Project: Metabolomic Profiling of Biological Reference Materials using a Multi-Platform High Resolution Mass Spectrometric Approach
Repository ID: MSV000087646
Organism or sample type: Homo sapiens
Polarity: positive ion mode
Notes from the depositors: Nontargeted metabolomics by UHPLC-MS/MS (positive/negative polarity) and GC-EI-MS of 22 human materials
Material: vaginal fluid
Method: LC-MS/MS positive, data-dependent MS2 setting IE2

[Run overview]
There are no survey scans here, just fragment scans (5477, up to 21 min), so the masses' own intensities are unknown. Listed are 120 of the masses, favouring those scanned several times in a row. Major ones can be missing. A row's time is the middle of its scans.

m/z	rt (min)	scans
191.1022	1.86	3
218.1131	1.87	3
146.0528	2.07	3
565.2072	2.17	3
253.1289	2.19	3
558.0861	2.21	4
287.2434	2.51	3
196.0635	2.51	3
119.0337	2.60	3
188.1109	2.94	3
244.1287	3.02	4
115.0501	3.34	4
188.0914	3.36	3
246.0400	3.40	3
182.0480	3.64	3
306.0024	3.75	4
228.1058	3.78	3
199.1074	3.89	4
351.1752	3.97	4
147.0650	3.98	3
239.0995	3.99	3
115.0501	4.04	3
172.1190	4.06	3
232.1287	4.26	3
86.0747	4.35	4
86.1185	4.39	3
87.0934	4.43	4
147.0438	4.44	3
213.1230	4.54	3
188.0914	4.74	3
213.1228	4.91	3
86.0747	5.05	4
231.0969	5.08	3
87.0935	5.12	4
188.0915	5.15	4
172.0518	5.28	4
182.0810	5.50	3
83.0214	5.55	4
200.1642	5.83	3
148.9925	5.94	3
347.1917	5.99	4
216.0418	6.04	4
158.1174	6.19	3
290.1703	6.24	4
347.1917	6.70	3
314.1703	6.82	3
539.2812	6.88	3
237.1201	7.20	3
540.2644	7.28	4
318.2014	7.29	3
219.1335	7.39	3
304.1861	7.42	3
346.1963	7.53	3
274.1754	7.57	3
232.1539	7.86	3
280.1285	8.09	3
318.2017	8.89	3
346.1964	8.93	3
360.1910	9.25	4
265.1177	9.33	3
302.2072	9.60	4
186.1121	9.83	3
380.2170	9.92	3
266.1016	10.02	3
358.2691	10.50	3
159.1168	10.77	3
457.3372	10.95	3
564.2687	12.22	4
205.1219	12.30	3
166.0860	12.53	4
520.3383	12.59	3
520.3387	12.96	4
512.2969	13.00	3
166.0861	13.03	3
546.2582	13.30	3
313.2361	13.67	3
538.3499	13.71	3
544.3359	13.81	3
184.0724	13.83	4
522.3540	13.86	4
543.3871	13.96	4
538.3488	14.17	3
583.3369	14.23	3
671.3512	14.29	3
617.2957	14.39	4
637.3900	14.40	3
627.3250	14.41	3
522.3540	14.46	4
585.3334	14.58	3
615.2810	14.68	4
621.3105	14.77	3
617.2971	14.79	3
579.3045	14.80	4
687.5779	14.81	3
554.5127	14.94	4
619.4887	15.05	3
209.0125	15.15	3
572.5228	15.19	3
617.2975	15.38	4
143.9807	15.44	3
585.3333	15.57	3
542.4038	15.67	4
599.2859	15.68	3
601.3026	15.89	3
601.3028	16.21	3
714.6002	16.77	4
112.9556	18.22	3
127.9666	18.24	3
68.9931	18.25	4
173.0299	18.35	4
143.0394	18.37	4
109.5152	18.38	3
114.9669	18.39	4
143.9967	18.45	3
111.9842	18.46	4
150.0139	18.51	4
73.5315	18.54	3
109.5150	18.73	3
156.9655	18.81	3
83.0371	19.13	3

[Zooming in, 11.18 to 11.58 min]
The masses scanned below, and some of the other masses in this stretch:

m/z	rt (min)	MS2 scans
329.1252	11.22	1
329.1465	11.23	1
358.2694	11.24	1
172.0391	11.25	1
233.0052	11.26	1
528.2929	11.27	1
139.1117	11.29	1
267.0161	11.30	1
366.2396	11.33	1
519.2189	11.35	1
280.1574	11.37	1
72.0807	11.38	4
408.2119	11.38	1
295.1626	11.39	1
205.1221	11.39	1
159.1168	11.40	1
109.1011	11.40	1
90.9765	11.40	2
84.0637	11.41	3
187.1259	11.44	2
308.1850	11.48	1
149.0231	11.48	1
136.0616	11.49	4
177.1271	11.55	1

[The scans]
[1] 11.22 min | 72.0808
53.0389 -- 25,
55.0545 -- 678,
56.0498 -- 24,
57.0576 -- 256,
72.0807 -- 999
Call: Ion formula C4H10N+; adduct and structure open. May be an in-source fragment.
Peak assignments: 55.0545: C4H7+ (NH3 lost); 72.0807: C4H10N+ precursor

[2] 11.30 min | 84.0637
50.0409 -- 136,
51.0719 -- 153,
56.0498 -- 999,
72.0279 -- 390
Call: C4H7N2+; most likely C4H6N2 as [M+H]+. No structure assigned. What was isolated is the M+1 isotope of that ion.

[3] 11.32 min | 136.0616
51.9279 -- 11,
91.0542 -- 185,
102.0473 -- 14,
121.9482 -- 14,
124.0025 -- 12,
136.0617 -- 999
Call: Tentative composition C5H6N5+.

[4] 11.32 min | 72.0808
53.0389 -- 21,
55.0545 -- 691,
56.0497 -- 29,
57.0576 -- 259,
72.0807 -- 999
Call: C4H10N+; most likely C4H9N as [M+H]+. No structure assigned.
Peak assignments: 55.0545: C4H7+ (NH3 lost); 56.0497: C3H6N+ (CH4 lost); 72.0807: C4H10N+ precursor
Chance of each structure: Pyrrolidine, C1CCNC1 as [M+H]+ 0.38; 1-amino-2-methylpropan-2-ol, CC(C)(O)CN as [M+H-H2O]+ 0.05; none of these 0.57

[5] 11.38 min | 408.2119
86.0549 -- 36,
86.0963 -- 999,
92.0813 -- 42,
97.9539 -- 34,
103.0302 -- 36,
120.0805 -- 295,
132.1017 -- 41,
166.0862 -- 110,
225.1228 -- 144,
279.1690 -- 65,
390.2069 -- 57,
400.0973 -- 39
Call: C20H30N3O6+; most likely C20H29N3O6 as [M+H]+. No structure assigned.
Peak assignments: 86.0963: C5H12N+; 120.0805: C8H10N+; 132.1017: C6H14NO2+; 166.0862: C9H12NO2+; 225.1228: C11H17N2O3+; 279.1690: C15H23N2O3+
Chance of each structure for C20H29N3O6 [M+H]+: CC(C)CC(NC(=O)CCC(N)C(=O)O)C(=O)NC(Cc1ccccc1)C(=O)O (in silico) 0.20; CCC(C)C(NC(=O)CCC(N)C(=O)O)C(=O)NC(Cc1ccccc1)C(=O)O 0.12; none of these 0.68

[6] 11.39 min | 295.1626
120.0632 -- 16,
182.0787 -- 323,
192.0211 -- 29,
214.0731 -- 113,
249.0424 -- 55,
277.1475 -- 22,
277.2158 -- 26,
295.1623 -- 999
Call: Tentative composition C13H24N2NaO4+.
Peak assignments: 182.0787: C7H13NNaO3+; 295.1623: C13H24N2NaO4+ precursor

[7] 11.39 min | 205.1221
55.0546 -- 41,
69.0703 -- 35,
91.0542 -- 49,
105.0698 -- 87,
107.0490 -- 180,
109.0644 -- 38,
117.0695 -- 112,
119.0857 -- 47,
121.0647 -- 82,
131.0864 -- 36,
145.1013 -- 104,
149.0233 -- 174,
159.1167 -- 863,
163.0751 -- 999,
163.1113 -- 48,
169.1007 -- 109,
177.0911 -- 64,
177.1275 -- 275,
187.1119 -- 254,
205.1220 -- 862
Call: [M+H-H2O]+ of C13H18O3; probably 2-Hydroxyibuprofen, CC(C(=O)O)c1ccc(CC(C)(C)O)cc1 or a near isomer.
Peak assignments: 55.0546: C4H7+; 91.0542: C7H7+; 105.0698: C8H9+; 107.0490: C7H7O+ (C6H10O lost); 117.0695: C9H9+ (C4H8O2 lost); 119.0857: C9H11+ (C4H6O2 lost); 121.0647: C8H9O+ (C5H8O lost); 145.1013: C11H13+ (C2H4O2 lost); 159.1167: C12H15+ (CH2O2 lost); 163.0751: C10H11O2+ (C3H6 lost); 163.1113: C11H15O+ (C2H2O lost); 169.1007: C13H13+ (2 H2O lost); 177.0911: C11H13O2+ (C2H4 lost); 177.1275: C12H17O+ (CO lost); 187.1119: C13H15O+ (H2O lost); 205.1220: C13H17O2+ precursor
Chance of each structure for C13H18O3 [M+H-H2O]+: 2-Hydroxyibuprofen, CC(C(=O)O)c1ccc(CC(C)(C)O)cc1 0.45; 1-Hydroxyibuprofen, CC(C(=O)O)c1ccc(C(O)C(C)C)cc1 0.03; none of these 0.52

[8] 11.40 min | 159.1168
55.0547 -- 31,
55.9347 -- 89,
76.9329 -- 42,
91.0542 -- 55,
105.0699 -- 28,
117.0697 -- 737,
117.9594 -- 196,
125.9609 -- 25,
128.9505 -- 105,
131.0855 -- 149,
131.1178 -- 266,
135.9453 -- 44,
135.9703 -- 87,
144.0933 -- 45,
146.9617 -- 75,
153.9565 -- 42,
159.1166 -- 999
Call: Tentative composition C12H15+. May be an in-source fragment.
Peak assignments: 55.0547: C4H7+; 91.0542: C7H7+ (C5H8 lost); 117.0697: C9H9+ (C3H6 lost); 131.0855: C10H11+ (C2H4 lost); 159.1166: C12H15+ precursor

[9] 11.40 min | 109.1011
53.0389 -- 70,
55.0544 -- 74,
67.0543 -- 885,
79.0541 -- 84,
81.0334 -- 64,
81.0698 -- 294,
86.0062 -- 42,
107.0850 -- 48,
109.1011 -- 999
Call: Ion formula C8H13+; adduct and structure open.
Peak assignments: 53.0389: C4H5+ (C4H8 lost); 55.0544: C4H7+ (C4H6 lost); 67.0543: C5H7+ (C3H6 lost); 79.0541: C6H7+ (C2H6 lost); 81.0698: C6H9+ (C2H4 lost); 109.1011: C8H13+ precursor

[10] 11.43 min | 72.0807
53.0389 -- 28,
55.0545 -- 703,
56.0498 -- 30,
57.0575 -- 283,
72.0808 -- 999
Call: C4H10N+; most likely C4H9N as [M+H]+. No structure assigned.
Peak assignments: 55.0545: C4H7+ (NH3 lost); 56.0498: C3H6N+ (CH4 lost); 72.0808: C4H10N+ precursor
Chance of each structure: Pyrrolidine, C1CCNC1 as [M+H]+ 0.38; 1-amino-2-methylpropan-2-ol, CC(C)(O)CN as [M+H-H2O]+ 0.05; none of these 0.57

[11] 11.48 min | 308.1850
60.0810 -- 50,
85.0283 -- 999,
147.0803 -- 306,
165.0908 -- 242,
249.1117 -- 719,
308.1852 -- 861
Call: Ion formula C17H26NO4+; adduct and structure open.
Peak assignments: 60.0810: C3H10N+; 85.0283: C4H5O2+; 147.0803: C10H11O+; 165.0908: C10H13O2+; 249.1117: C14H17O4+ (C3H9N lost); 308.1852: C17H26NO4+ precursor

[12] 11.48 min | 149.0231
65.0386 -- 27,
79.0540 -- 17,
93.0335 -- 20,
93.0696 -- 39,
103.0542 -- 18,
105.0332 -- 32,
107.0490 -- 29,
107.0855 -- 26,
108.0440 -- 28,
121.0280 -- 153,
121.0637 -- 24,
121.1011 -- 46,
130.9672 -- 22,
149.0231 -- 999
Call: Ion formula C8H5O3+; adduct and structure open.

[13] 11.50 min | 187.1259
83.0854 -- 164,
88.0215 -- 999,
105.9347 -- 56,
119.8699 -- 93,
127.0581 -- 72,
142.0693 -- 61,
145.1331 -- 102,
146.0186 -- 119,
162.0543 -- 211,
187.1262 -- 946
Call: C9H19N2S+; most likely C9H18N2S as [M+H]+. No structure assigned.
Peak assignments: 83.0854: C6H11+; 88.0215: C3H6NS+ (C6H13N lost); 127.0581: C7H11S+ (C2H8N2 lost); 142.0693: C7H12NS+ (C2H7N lost); 187.1262: C9H19N2S+ precursor
Chance of each structure for C9H18N2S [M+H]+: 3-cyclohexyl-1,1-dimethylthiourea, CN(C)C(=S)NC1CCCCC1 0.05; 3-butyl-2,3,6,7-tetrahydro-1,4-thiazepin-5-amine, CCCCC1CSCCC(N)=N1 0.04; CSCC(N)=NC1CCCCC1 (in silico) 0.04; none of these 0.87

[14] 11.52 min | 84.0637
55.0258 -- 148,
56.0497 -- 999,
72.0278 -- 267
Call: C4H7N2+; most likely C4H6N2 as [M+H]+. No structure assigned. What was isolated is the M+1 isotope of that ion.

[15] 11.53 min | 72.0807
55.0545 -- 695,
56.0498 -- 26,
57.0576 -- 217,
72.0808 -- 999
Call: Ion formula C4H10N+; adduct and structure open.
Peak assignments: 55.0545: C4H7+ (NH3 lost); 72.0808: C4H10N+ precursor

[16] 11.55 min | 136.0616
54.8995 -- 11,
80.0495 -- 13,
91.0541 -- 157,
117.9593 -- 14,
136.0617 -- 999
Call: Tentative composition C5H6N5+.

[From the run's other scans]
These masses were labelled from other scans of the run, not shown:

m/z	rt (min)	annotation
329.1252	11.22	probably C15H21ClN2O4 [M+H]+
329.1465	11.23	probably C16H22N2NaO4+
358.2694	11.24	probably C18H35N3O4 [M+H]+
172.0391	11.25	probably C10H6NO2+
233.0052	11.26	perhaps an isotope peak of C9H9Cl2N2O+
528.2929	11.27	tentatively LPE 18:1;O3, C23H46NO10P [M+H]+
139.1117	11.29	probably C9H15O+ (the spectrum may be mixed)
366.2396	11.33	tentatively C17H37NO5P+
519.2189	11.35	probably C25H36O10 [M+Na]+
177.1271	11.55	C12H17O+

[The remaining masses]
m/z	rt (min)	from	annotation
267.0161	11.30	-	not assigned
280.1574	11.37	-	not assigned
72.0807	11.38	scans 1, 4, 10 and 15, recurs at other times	probably C4H9N [M+H]+ (perhaps background, or a peak's tail)
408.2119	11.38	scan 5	probably C20H29N3O6 [M+H]+
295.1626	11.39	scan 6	tentatively C13H24N2NaO4+
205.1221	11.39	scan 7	likely 2-Hydroxyibuprofen or an isomer, C13H18O3 [M+H-H2O]+
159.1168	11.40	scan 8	tentatively C12H15+
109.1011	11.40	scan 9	C8H13+
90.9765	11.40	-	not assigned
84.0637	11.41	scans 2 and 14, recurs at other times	perhaps an isotope peak of C4H7N2+ (perhaps background, or a peak's tail)
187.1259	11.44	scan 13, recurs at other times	probably C9H18N2S [M+H]+ (perhaps background, or a peak's tail)
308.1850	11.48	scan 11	C17H26NO4+
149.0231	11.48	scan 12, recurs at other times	probably C8H5O3+ (perhaps background, or a peak's tail)
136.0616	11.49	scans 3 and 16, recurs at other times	tentatively C5H6N5+ (perhaps background, or a peak's tail)